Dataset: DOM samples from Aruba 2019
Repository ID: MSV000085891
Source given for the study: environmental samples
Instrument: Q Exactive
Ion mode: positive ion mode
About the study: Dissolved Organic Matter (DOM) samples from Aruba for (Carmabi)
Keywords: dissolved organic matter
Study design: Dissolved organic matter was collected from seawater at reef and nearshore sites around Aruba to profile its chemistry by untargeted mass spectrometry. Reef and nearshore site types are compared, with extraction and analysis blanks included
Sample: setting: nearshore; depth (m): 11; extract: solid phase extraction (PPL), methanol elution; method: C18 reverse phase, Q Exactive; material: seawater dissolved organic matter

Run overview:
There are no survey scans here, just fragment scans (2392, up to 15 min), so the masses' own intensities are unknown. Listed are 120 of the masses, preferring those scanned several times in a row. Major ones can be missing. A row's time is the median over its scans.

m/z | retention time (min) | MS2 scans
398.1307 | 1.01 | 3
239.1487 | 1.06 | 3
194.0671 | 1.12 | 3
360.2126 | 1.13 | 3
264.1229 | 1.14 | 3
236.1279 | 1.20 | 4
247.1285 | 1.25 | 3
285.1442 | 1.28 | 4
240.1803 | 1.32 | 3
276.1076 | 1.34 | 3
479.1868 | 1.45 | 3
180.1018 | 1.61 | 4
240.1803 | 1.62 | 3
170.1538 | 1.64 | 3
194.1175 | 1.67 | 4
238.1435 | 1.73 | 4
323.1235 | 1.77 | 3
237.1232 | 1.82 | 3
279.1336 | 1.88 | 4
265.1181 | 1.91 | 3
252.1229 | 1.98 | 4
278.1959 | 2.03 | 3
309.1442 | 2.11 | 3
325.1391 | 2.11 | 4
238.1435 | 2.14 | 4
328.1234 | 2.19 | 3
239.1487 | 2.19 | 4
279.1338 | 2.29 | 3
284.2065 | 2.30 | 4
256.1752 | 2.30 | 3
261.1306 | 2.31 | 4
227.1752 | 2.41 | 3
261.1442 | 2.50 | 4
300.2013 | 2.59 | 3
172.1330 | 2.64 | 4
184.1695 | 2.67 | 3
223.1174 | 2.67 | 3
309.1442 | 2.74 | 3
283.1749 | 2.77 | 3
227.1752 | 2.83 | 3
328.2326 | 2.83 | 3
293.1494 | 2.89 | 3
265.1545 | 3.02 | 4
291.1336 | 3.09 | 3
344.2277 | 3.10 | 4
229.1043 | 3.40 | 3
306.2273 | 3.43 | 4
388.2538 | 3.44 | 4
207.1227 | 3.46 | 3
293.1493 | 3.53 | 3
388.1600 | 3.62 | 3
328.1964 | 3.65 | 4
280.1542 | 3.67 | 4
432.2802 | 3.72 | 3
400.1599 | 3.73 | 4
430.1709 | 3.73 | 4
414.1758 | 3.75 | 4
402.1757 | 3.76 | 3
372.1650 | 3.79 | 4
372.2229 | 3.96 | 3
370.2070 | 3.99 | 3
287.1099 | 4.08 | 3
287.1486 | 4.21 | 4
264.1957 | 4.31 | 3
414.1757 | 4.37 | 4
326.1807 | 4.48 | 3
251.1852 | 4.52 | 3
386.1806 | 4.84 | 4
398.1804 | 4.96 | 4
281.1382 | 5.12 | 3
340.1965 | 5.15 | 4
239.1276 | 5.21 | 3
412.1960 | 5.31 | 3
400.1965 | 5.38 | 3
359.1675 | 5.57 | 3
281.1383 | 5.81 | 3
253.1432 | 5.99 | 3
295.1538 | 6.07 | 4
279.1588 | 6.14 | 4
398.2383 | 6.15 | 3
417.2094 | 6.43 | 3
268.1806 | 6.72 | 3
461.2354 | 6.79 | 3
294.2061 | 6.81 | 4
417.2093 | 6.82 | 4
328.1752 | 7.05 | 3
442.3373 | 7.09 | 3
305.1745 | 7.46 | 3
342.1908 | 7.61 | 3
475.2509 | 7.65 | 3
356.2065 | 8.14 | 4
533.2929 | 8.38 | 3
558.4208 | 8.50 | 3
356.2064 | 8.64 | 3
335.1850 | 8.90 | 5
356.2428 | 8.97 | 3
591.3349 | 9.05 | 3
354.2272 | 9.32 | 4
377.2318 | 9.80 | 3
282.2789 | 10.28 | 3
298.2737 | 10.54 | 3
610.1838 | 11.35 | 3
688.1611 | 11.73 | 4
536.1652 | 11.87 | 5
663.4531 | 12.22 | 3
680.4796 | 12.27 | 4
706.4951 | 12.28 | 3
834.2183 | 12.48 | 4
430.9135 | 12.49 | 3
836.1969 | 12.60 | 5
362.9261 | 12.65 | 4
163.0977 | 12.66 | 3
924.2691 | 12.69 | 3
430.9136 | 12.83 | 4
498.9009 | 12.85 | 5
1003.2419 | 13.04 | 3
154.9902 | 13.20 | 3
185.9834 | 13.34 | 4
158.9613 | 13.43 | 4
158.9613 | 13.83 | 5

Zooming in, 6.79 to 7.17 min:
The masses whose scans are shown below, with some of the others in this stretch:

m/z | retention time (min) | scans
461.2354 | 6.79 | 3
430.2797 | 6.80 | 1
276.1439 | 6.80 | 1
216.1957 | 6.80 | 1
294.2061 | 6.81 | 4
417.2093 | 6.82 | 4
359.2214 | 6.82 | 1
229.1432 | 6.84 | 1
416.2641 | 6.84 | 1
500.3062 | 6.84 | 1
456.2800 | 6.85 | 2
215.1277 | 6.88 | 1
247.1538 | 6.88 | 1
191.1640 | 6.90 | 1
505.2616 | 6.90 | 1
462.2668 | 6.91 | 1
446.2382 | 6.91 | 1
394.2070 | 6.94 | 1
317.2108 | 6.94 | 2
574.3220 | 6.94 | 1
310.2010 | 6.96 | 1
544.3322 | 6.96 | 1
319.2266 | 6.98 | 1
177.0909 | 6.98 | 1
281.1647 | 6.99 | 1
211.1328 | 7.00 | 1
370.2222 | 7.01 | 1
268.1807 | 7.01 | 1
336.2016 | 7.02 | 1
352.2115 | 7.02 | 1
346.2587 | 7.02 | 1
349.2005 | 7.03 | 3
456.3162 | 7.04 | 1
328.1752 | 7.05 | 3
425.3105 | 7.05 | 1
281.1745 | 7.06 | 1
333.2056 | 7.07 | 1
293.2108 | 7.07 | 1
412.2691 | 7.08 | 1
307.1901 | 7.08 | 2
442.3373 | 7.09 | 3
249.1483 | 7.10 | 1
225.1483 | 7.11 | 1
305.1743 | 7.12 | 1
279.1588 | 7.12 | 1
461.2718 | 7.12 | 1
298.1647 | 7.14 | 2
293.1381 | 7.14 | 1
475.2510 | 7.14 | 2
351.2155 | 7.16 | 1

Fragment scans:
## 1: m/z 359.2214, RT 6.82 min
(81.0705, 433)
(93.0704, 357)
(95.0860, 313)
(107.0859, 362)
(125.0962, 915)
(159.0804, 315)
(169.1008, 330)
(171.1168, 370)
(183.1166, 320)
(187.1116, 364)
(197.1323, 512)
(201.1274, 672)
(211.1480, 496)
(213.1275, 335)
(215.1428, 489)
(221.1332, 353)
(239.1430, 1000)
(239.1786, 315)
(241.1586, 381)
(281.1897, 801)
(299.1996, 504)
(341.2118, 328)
Composition C22H31O4+; not identified further. Estimated probability 1.00.
Annotated peaks: 341.2118 = C22H29O3+ (H2O lost) | 281.1897 = C20H25O+ (C2H6O3 lost) | 241.1586 = C17H21O+ | 239.1430 = C17H19O+ | 215.1428 = C15H19O+ | 213.1275 = C15H17O+ | 211.1480 = C16H19+ | 201.1274 = C14H17O+ | 197.1323 = C15H17+ | 187.1116 = C13H15O+ | 183.1166 = C14H15+ | 171.1168 = C13H15+ | 169.1008 = C13H13+ | 159.0804 = C11H11O+ | 125.0962 = C8H13O+ | 107.0859 = C8H11+ | 95.0860 = C7H11+ | 93.0704 = C7H9+ | 81.0705 = C6H9+

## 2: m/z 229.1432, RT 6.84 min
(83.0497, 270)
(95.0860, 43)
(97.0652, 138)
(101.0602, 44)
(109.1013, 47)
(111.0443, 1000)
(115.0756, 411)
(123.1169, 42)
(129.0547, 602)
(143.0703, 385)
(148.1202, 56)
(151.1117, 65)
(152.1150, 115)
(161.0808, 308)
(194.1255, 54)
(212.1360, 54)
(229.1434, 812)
Composition C12H21O4+; not identified further. Estimated probability 0.99.
Possible structures for C12H20O4 [M+H]+ (probability): C=CCCCOC(=O)CCCCCC(=O)O (in silico), p=0.06 | 1,7-dioxacyclotetradecane-8,14-dione, O=C1CCCCCC(=O)OCCCCCO1, p=0.04 | other, p=0.90
Annotated peaks: 229.1434 = C12H21O4+ precursor | 161.0808 = C7H13O4+ (C5H8 lost) | 151.1117 = C10H15O+ (C2H6O3 lost) | 143.0703 = C7H11O3+ (C5H10O lost) | 129.0547 = C6H9O3+ | 123.1169 = C9H15+ | 115.0756 = C6H11O2+ | 111.0443 = C6H7O2+ | 109.1013 = C8H13+ | 101.0602 = C5H9O2+ | 97.0652 = C6H9O+ | 95.0860 = C7H11+ | 83.0497 = C5H7O+

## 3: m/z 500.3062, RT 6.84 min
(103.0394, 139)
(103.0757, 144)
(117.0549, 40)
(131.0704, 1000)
Likely formula C22H42O11 ([M+NH4]+, ion C22H46NO11+). Estimated probability 0.95.
Annotated peaks: 131.0704 = C6H11O3+ | 117.0549 = C5H9O3+ | 103.0757 = C5H11O2+ | 103.0394 = C4H7O3+

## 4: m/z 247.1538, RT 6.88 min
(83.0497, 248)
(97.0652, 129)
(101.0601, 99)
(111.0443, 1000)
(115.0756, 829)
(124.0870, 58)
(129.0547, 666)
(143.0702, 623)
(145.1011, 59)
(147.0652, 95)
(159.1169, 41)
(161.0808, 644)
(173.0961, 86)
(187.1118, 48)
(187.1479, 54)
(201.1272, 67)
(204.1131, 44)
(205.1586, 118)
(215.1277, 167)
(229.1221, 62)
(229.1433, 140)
Likely formula C12H22O5 ([M+H]+, ion C12H23O5+). Estimated probability 0.98.
Annotated peaks: 229.1433 = C12H21O4+ (H2O lost) | 215.1277 = C11H19O4+ (CH4O lost) | 161.0808 = C7H13O4+ (C5H10O lost) | 147.0652 = C6H11O4+ | 145.1011 = C11H13+ | 143.0702 = C7H11O3+ | 129.0547 = C6H9O3+ | 115.0756 = C6H11O2+ | 111.0443 = C6H7O2+ | 101.0601 = C5H9O2+ | 97.0652 = C6H9O+ | 83.0497 = C5H7O+

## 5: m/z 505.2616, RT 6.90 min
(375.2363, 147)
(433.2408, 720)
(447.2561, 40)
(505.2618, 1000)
Comes out with scan 3, and the two masses fit one molecule, C22H42O11, as [M+NH4]+ there and [M+Na]+ here. That would make the ion C22H42NaO11+.
Possible structures for C22H42O11 [M+Na]+ (probability): C=CCOCCOCCOCCOCCOCCOCCOCCOCCOCCC(=O)O, p=0.46 | O=C(O)CCOCCOCCOCCOCCOCCOCCOCCOC1CCCCO1, p=0.06 | other, p=0.48
Annotated peaks: 505.2618 = C22H42NaO11+ precursor | 447.2561 = C20H40NaO9+ (C2H2O2 lost) | 433.2408 = C19H38NaO9+ (C3H4O2 lost) | 375.2363 = C17H36NaO7+

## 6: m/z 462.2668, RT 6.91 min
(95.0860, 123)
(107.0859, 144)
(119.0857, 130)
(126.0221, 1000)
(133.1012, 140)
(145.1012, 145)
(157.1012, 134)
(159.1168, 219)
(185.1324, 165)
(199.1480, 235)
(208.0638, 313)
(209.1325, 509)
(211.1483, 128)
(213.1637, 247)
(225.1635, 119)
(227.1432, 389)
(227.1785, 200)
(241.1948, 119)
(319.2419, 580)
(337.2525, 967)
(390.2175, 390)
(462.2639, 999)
Formula candidates: C26H40NO4S+, score 0.87. Assuming C26H40NO4S+: assigned product ions: 337.2525 C24H33O+, 319.2419 C24H31+, 241.1948 C18H25+, 227.1432 C16H19O+, 225.1635 C17H21+, 213.1637 C16H21+, 211.1483 C16H19+, 209.1325 C16H17+, 208.0638 C7H14NO4S+, 199.1480 C15H19+, 185.1324 C14H17+, 159.1168 C12H15+, 157.1012 C12H13+, 145.1012 C11H13+, 133.1012 C10H13+, 126.0221 C2H8NO3S+, 119.0857 C9H11+, 107.0859 C8H11+, 95.0860 C7H11+.

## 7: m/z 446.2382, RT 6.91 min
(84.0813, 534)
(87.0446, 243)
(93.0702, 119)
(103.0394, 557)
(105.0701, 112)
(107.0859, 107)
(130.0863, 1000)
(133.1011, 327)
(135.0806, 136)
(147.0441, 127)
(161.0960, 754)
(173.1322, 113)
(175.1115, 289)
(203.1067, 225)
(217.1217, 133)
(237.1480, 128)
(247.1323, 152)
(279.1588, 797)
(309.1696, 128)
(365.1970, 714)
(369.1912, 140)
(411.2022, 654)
Best ion formula, uncertain: C21H36NO9+. Estimated probability 0.77.
Annotated peaks: 411.2022 = C21H31O8+ (H2O + NH3 lost) | 369.1912 = C19H29O7+ (C2H7NO2 lost) | 365.1970 = C20H29O6+ | 309.1696 = C17H25O5+ | 279.1588 = C16H23O4+ | 237.1480 = C14H21O3+ | 217.1217 = C14H17O2+ | 203.1067 = C13H15O2+ | 175.1115 = C12H15O+ | 173.1322 = C13H17+ | 161.0960 = C11H13O+ | 147.0441 = C9H7O2+ | 135.0806 = C9H11O+ | 133.1011 = C10H13+ | 107.0859 = C8H11+ | 105.0701 = C8H9+ | 103.0394 = C4H7O3+ | 93.0702 = C7H9+ | 87.0446 = C4H7O2+

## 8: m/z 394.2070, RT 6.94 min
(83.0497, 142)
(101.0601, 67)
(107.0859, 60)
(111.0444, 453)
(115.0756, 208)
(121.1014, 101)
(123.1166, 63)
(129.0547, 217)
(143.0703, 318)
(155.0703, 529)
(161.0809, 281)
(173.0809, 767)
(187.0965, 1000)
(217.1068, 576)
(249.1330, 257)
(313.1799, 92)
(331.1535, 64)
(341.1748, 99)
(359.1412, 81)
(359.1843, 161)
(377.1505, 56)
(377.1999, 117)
Likely formula C17H28O9 ([M+NH4]+, ion C17H32NO9+). Estimated probability 0.92. Class: Carboxylic acids and derivatives.
Possible structures for C17H28O9 [M+NH4]+ (probability): COC(=O)CCCCC(=O)OCCOCCOC(=O)CCCCC(=O)O (in silico), p=0.14 | other, p=0.86
Annotated peaks: 249.1330 = C11H21O6+ | 217.1068 = C10H17O5+ | 187.0965 = C9H15O4+ | 173.0809 = C8H13O4+ | 161.0809 = C7H13O4+ | 155.0703 = C8H11O3+ | 143.0703 = C7H11O3+ | 129.0547 = C6H9O3+ | 123.1166 = C9H15+ | 121.1014 = C9H13+ | 115.0756 = C6H11O2+ | 111.0444 = C6H7O2+ | 107.0859 = C8H11+ | 101.0601 = C5H9O2+ | 83.0497 = C5H7O+

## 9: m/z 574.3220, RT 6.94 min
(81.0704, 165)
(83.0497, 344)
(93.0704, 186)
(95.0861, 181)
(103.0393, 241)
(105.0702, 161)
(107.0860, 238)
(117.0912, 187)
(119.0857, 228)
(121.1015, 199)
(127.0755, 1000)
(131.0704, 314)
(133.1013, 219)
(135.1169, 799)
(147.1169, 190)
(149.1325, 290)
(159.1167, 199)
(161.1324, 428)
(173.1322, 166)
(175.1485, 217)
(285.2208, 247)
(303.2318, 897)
Best ion formula, uncertain: C28H48NO11+. Estimated probability 0.83.
Annotated peaks: 303.2318 = C20H31O2+ | 285.2208 = C20H29O+ | 175.1485 = C13H19+ | 173.1322 = C13H17+ | 161.1324 = C12H17+ | 159.1167 = C12H15+ | 149.1325 = C11H17+ | 147.1169 = C11H15+ | 135.1169 = C10H15+ | 133.1013 = C10H13+ | 131.0704 = C6H11O3+ | 127.0755 = C7H11O2+ | 121.1015 = C9H13+ | 119.0857 = C9H11+ | 117.0912 = C6H13O2+ | 107.0860 = C8H11+ | 105.0702 = C8H9+ | 103.0393 = C4H7O3+ | 95.0861 = C7H11+ | 93.0704 = C7H9+ | 83.0497 = C5H7O+ | 81.0704 = C6H9+

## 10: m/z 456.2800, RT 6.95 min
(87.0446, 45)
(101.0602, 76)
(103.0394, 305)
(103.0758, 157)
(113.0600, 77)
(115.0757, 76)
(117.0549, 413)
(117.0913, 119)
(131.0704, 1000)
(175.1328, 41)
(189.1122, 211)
Likely formula C20H38O10 ([M+NH4]+, ion C20H42NO10+). Estimated probability 0.92.
Annotated peaks: 189.1122 = C9H17O4+ | 175.1328 = C9H19O3+ | 131.0704 = C6H11O3+ | 117.0913 = C6H13O2+ | 117.0549 = C5H9O3+ | 115.0757 = C6H11O2+ | 113.0600 = C6H9O2+ | 103.0758 = C5H11O2+ | 103.0394 = C4H7O3+ | 101.0602 = C5H9O2+ | 87.0446 = C4H7O2+

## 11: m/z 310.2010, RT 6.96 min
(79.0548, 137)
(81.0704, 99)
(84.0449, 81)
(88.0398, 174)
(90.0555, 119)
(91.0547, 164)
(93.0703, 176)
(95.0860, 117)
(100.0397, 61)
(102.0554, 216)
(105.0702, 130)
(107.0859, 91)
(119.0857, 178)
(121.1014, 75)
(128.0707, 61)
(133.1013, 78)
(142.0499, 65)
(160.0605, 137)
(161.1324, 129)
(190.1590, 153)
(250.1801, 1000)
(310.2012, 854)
Composition C17H28NO4+; not identified further. Estimated probability 1.00.
Annotated peaks: 310.2012 = C17H28NO4+ precursor | 250.1801 = C15H24NO2+ (C2H4O2 lost) | 190.1590 = C13H20N+ | 161.1324 = C12H17+ | 160.0605 = C6H10NO4+ | 142.0499 = C6H8NO3+ | 133.1013 = C10H13+ | 128.0707 = C6H10NO2+ | 121.1014 = C9H13+ | 119.0857 = C9H11+ | 107.0859 = C8H11+ | 105.0702 = C8H9+ | 102.0554 = C4H8NO2+ | 100.0397 = C4H6NO2+ | 95.0860 = C7H11+ | 93.0703 = C7H9+ | 91.0547 = C7H7+ | 90.0555 = C3H8NO2+ | 88.0398 = C3H6NO2+ | 84.0449 = C4H6NO+ | 81.0704 = C6H9+ | 79.0548 = C6H7+

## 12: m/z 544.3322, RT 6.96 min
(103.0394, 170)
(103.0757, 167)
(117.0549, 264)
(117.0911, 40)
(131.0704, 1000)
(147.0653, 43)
Likely formula C24H46O12 ([M+NH4]+, ion C24H50NO12+). Estimated probability 0.96.
Annotated peaks: 147.0653 = C6H11O4+ | 131.0704 = C6H11O3+ | 117.0911 = C6H13O2+ | 117.0549 = C5H9O3+ | 103.0757 = C5H11O2+ | 103.0394 = C4H7O3+

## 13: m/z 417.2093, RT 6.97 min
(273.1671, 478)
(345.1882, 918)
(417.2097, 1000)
Likely formula C18H34O9 ([M+Na]+, ion C18H34NaO9+). Estimated probability 0.95.
Possible structures for C18H34O9 [M+Na]+ (probability): O=C(O)CCOCCCOCCCOCCCOCCCOCCC(=O)O (in silico), p=0.15 | C=CCOCCOCCOCCOCCOCCOCCOCCC(=O)O, p=0.08 | other, p=0.77
Annotated peaks: 417.2097 = C18H34NaO9+ precursor | 345.1882 = C15H30NaO7+ (C3H4O2 lost) | 273.1671 = C12H26NaO5+

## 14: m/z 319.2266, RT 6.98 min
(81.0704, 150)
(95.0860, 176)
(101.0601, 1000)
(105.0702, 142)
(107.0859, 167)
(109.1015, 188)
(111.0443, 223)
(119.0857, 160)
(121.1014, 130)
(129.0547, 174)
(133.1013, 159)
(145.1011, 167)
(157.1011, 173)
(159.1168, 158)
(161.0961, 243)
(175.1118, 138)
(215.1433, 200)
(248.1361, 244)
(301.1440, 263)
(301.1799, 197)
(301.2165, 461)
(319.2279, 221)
Composition C20H31O3+; not identified further. Estimated probability 0.99.
Annotated peaks: 319.2279 = C20H31O3+ precursor | 301.2165 = C20H29O2+ (H2O lost) | 215.1433 = C15H19O+ | 175.1118 = C12H15O+ | 161.0961 = C11H13O+ | 159.1168 = C12H15+ | 157.1011 = C12H13+ | 145.1011 = C11H13+ | 133.1013 = C10H13+ | 129.0547 = C6H9O3+ | 121.1014 = C9H13+ | 119.0857 = C9H11+ | 111.0443 = C6H7O2+ | 109.1015 = C8H13+ | 107.0859 = C8H11+ | 105.0702 = C8H9+ | 101.0601 = C5H9O2+ | 95.0860 = C7H11+ | 81.0704 = C6H9+

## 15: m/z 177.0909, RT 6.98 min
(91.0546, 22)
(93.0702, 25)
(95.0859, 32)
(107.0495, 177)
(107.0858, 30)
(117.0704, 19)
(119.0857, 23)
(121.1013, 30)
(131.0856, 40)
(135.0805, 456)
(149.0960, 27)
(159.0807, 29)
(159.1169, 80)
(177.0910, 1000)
Composition C11H13O2+; not identified further. Estimated probability 1.00.
Annotated peaks: 177.0910 = C11H13O2+ precursor | 159.0807 = C11H11O+ (H2O lost) | 149.0960 = C10H13O+ (CO lost) | 135.0805 = C9H11O+ (C2H2O lost) | 131.0856 = C10H11+ (CH2O2 lost) | 121.1013 = C9H13+ (C2O2 lost) | 119.0857 = C9H11+ (C2H2O2 lost) | 117.0704 = C9H9+ (C2H4O2 lost) | 107.0858 = C8H11+ (C3H2O2 lost) | 107.0495 = C7H7O+ (C4H6O lost) | 95.0859 = C7H11+ (C4H2O2 lost) | 93.0702 = C7H9+ (C4H4O2 lost) | 91.0546 = C7H7+ (C4H6O2 lost)

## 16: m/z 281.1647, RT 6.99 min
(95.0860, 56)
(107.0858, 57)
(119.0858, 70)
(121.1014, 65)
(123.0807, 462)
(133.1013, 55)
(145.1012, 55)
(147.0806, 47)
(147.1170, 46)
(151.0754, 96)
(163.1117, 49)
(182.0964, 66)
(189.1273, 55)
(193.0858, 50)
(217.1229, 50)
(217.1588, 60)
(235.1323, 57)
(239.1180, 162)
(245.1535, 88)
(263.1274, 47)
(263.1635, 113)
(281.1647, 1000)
Mass differences fit C3H6 to 239.1180. Formula candidates: C18H21N2O+, score 0.56. If right, neutral C18H20N2O, [M+H]+. Assuming C18H21N2O+: peaks explained: 239.1180 C15H15N2O+, 189.1273 C13H17O+, 182.0964 C13H12N+, 163.1117 C11H15O+, 147.1170 C11H15+, 147.0806 C10H11O+, 145.1012 C11H13+, 133.1013 C10H13+, 123.0807 C8H11O+, 121.1014 C9H13+, 119.0858 C9H11+, 107.0858 C8H11+, 95.0860 C7H11+.

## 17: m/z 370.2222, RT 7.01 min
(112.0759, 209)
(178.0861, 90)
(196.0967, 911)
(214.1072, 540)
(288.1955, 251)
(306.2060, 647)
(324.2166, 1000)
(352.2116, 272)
Likely formula C19H31NO6 ([M+H]+, ion C19H32NO6+). Estimated probability 0.72.
Annotated peaks: 352.2116 = C19H30NO5+ (H2O lost) | 324.2166 = C18H30NO4+ (CH2O2 lost) | 306.2060 = C18H28NO3+ (CH2O2 + H2O lost) | 288.1955 = C18H26NO2+ | 214.1072 = C10H16NO4+ | 196.0967 = C10H14NO3+ | 178.0861 = C10H12NO2+ | 112.0759 = C6H10NO+

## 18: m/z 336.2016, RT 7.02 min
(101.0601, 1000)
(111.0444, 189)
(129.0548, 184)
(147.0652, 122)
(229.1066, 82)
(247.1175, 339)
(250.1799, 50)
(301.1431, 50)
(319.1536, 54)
Likely formula C15H26O7 ([M+NH4]+, ion C15H30NO7+). Estimated probability 0.90.
Possible structures for C15H26O7 [M+NH4]+ (probability): 5-[6-(4-hydroxybutoxy)-6-oxohexanoyl]oxypentanoic acid, O=C(O)CCCCOC(=O)CCCCC(=O)OCCCCO, p=0.21 | other, p=0.79
Annotated peaks: 247.1175 = C11H19O6+ (C4H11NO lost) | 147.0652 = C6H11O4+ | 129.0548 = C6H9O3+ | 111.0444 = C6H7O2+ | 101.0601 = C5H9O2+

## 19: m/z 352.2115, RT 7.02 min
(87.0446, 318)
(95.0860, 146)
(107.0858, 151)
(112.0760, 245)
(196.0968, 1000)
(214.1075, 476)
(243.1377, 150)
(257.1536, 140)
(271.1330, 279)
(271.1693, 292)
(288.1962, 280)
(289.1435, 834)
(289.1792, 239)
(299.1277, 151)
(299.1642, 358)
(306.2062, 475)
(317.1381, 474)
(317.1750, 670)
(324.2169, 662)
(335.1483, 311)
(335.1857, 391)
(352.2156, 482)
Composition C19H30NO5+; not identified further. Estimated probability 1.00.
Annotated peaks: 352.2156 = C19H30NO5+ precursor | 335.1857 = C19H27O5+ (NH3 lost) | 324.2169 = C18H30NO4+ (CO lost) | 317.1750 = C19H25O4+ (H2O + NH3 lost) | 306.2062 = C18H28NO3+ (CH2O2 lost) | 299.1642 = C19H23O3+ (2 H2O + NH3 lost) | 289.1435 = C17H21O4+ | 288.1962 = C18H26NO2+ (CH2O2 + H2O lost) | 271.1693 = C18H23O2+ | 271.1330 = C17H19O3+ | 257.1536 = C17H21O2+ | 243.1377 = C16H19O2+ | 214.1075 = C10H16NO4+ | 196.0968 = C10H14NO3+ | 107.0858 = C8H11+ | 95.0860 = C7H11+ | 87.0446 = C4H7O2+

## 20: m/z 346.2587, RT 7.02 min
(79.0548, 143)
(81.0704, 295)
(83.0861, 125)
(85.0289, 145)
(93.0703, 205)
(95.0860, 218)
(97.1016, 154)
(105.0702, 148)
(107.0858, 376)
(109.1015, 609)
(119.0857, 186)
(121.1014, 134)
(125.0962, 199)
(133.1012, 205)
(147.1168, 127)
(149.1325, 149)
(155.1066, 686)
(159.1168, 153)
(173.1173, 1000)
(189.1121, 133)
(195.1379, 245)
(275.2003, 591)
Likely formula C18H32O5 ([M+NH4]+, ion C18H36NO5+). Estimated probability 0.98. Class: Fatty Acyls.
Annotated peaks: 275.2003 = C18H27O2+ | 189.1121 = C9H17O4+ | 173.1173 = C9H17O3+ | 159.1168 = C12H15+ | 155.1066 = C9H15O2+ | 149.1325 = C11H17+ | 147.1168 = C11H15+ | 133.1012 = C10H13+ | 125.0962 = C8H13O+ | 121.1014 = C9H13+ | 119.0857 = C9H11+ | 109.1015 = C8H13+ | 107.0858 = C8H11+ | 105.0702 = C8H9+ | 97.1016 = C7H13+ | 95.0860 = C7H11+ | 93.0703 = C7H9+ | 85.0289 = C4H5O2+ | 83.0861 = C6H11+ | 81.0704 = C6H9+ | 79.0548 = C6H7+

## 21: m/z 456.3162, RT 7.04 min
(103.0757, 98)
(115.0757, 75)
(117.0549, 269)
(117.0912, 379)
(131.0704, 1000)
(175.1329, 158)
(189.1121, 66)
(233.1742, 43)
Likely formula C21H42O9 ([M+NH4]+, ion C21H46NO9+). Estimated probability 0.96.
Possible structures for C21H42O9 [M+NH4]+ (probability): CC(O)COC(C)COC(C)COC(C)COC(C)COC(C)COC(C)C(=O)O (in silico), p=0.19 | CC(O)COC(C)COC(C)COC(C)COC(C)COC(C)COCCC(=O)O, p=0.08 | other, p=0.73
Annotated peaks: 233.1742 = C12H25O4+ | 189.1121 = C9H17O4+ | 175.1329 = C9H19O3+ | 131.0704 = C6H11O3+ | 117.0912 = C6H13O2+ | 117.0549 = C5H9O3+ | 115.0757 = C6H11O2+ | 103.0757 = C5H11O2+

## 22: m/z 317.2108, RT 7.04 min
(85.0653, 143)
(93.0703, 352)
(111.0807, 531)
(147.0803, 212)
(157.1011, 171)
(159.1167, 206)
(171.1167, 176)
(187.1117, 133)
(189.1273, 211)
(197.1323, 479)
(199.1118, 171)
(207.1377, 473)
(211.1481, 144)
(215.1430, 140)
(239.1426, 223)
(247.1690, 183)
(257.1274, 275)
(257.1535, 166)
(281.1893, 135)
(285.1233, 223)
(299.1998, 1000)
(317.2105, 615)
Composition C20H29O3+; not identified further. Estimated probability 1.00.
Annotated peaks: 317.2105 = C20H29O3+ precursor | 257.1535 = C17H21O2+ (C3H8O lost) | 247.1690 = C16H23O2+ (C4H6O lost) | 239.1426 = C17H19O+ | 215.1430 = C15H19O+ | 211.1481 = C16H19+ | 207.1377 = C13H19O2+ | 199.1118 = C14H15O+ | 197.1323 = C15H17+ | 189.1273 = C13H17O+ | 187.1117 = C13H15O+ | 171.1167 = C13H15+ | 159.1167 = C12H15+ | 157.1011 = C12H13+ | 147.0803 = C10H11O+ | 111.0807 = C7H11O+ | 93.0703 = C7H9+ | 85.0653 = C5H9O+

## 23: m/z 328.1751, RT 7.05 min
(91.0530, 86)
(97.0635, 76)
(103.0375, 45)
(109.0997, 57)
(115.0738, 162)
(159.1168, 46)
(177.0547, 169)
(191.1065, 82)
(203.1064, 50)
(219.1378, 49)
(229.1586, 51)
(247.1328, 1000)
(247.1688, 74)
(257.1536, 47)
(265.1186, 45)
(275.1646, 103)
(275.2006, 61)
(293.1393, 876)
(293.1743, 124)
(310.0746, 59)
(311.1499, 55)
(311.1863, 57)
Composition C16H26NO6+; not identified further. Estimated probability 0.98.
Annotated peaks: 311.1499 = C16H23O6+ (NH3 lost) | 293.1393 = C16H21O5+ (H2O + NH3 lost) | 247.1328 = C15H19O3+ | 219.1378 = C14H19O2+ | 203.1064 = C13H15O2+ | 191.1065 = C12H15O2+ | 177.0547 = C10H9O3+ | 159.1168 = C12H15+

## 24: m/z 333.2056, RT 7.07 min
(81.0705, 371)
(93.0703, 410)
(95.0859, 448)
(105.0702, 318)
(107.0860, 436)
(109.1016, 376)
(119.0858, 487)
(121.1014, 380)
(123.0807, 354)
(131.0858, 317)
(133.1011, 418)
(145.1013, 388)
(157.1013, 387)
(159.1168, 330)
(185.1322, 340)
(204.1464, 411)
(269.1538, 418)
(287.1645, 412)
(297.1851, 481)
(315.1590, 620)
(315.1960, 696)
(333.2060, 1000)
Composition C20H29O4+; not identified further. Estimated probability 1.00.
Annotated peaks: 333.2060 = C20H29O4+ precursor | 315.1960 = C20H27O3+ (H2O lost) | 297.1851 = C20H25O2+ (2 H2O lost) | 287.1645 = C18H23O3+ (C2H6O lost) | 269.1538 = C18H21O2+ | 185.1322 = C14H17+ | 159.1168 = C12H15+ | 157.1013 = C12H13+ | 145.1013 = C11H13+ | 133.1011 = C10H13+ | 131.0858 = C10H11+ | 123.0807 = C8H11O+ | 121.1014 = C9H13+ | 119.0858 = C9H11+ | 109.1016 = C8H13+ | 107.0860 = C8H11+ | 105.0702 = C8H9+ | 95.0859 = C7H11+ | 93.0703 = C7H9+ | 81.0705 = C6H9+

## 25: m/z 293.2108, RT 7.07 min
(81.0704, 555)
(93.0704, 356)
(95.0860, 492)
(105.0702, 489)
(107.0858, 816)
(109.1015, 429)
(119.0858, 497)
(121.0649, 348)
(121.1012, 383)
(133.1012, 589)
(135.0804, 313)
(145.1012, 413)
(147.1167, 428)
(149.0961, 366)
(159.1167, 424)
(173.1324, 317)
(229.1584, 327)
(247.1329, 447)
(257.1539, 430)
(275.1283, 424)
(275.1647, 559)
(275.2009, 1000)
Comes out with scan 20, and together they fit one molecule, C18H32O5, as [M+NH4]+ there and [M+H-2H2O]+ here. So this ion is probably C18H29O3+.
Annotated peaks: 275.2009 = C18H27O2+ (H2O lost) | 229.1584 = C16H21O+ | 173.1324 = C13H17+ | 159.1167 = C12H15+ | 149.0961 = C10H13O+ | 147.1167 = C11H15+ | 145.1012 = C11H13+ | 135.0804 = C9H11O+ | 133.1012 = C10H13+ | 121.1012 = C9H13+ | 121.0649 = C8H9O+ | 119.0858 = C9H11+ | 109.1015 = C8H13+ | 107.0858 = C8H11+ | 105.0702 = C8H9+ | 95.0860 = C7H11+ | 93.0704 = C7H9+ | 81.0704 = C6H9+

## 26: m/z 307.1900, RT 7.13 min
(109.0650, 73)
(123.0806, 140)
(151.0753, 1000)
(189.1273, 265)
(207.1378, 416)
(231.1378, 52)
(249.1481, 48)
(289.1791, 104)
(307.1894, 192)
Composition C18H27O4+; not identified further. Estimated probability 1.00.
Annotated peaks: 307.1894 = C18H27O4+ precursor | 249.1481 = C15H21O3+ (C3H6O lost) | 231.1378 = C15H19O2+ (C3H8O2 lost) | 207.1378 = C13H19O2+ | 189.1273 = C13H17O+ | 151.0753 = C9H11O2+ | 123.0806 = C8H11O+ | 109.0650 = C7H9O+

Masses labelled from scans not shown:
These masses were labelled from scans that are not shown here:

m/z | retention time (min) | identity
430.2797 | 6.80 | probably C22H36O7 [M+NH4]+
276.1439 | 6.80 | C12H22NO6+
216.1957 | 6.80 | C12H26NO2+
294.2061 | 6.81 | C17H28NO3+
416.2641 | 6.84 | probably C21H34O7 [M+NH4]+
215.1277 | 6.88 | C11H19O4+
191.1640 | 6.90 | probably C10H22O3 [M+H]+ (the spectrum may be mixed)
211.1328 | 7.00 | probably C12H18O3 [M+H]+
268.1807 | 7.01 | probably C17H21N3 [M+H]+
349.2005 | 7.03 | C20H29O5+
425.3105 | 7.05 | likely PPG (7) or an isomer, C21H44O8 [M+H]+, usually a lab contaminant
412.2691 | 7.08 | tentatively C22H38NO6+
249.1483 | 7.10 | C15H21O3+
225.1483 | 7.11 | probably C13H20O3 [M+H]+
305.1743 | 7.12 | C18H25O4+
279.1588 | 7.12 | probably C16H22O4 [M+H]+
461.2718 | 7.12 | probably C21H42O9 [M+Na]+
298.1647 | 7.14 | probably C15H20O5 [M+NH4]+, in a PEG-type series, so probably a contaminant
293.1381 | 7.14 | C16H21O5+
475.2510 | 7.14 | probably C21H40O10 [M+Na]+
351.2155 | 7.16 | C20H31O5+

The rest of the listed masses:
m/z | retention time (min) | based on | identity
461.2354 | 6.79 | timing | probably [M+Na]+ of the molecule that gives 456.2800 (C20H38O10)
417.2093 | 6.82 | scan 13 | probably C18H34O9 [M+Na]+
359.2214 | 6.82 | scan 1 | C22H31O4+
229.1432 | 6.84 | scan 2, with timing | probably [M+H-H2O]+ of the molecule that gives 247.1538 (C12H22O5)
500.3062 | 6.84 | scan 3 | probably C22H42O11 [M+NH4]+
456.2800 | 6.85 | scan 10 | probably C20H38O10 [M+NH4]+
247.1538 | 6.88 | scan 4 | probably C12H22O5 [M+H]+
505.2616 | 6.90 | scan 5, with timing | probably [M+Na]+ of the molecule that gives 500.3062 (C22H42O11)
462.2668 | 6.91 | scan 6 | not assigned
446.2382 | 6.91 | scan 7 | tentatively C21H36NO9+
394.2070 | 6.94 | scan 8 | probably C17H28O9 [M+NH4]+
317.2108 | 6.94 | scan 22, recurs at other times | C20H29O3+ (perhaps background, or a peak's tail)
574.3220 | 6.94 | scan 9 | tentatively C28H48NO11+
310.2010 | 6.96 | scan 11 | C17H28NO4+
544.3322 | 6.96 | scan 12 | probably C24H46O12 [M+NH4]+
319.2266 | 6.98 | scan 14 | C20H31O3+
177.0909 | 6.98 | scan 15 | C11H13O2+
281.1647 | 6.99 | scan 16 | not assigned
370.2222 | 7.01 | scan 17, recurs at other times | probably C19H31NO6 [M+H]+ (perhaps background, or a peak's tail)
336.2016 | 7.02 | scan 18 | probably C15H26O7 [M+NH4]+
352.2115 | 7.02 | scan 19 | C19H30NO5+
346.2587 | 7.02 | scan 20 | probably C18H32O5 [M+NH4]+
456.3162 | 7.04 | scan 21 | probably C21H42O9 [M+NH4]+
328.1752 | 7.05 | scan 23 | C16H26NO6+
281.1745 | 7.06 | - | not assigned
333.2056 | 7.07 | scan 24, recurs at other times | C20H29O4+ (perhaps background, or a peak's tail)
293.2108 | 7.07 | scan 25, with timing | probably [M+H-2H2O]+ of the molecule that gives 346.2587 (C18H32O5)
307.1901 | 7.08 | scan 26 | C18H27O4+
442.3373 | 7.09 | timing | probably [M+NH4]+ of the molecule that gives 425.3105 (likely PPG (7) or an isomer), usually a lab contaminant

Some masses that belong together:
- At 6.84 min, 2 masses probably come from one molecule, C22H42O11: 500.3062 [M+NH4]+ and 505.2616 [M+Na]+.
- At 6.85 min, 2 masses probably come from one molecule, C20H38O10: 456.2800 [M+NH4]+ and 461.2354 [M+Na]+.
- At 6.88 min, 2 masses probably come from one molecule, C12H22O5: 247.1538 [M+H]+ and 229.1432 [M+H-H2O]+.
- At 7.02 min, 2 masses probably come from one molecule, C18H32O5: 346.2587 [M+NH4]+ and 293.2108 [M+H-2H2O]+.
- At 7.05 min, 2 masses probably come from one molecule, likely PPG (7) or an isomer (C21H44O8), usually a lab contaminant: 425.3105 [M+H]+ and 442.3373 [M+NH4]+.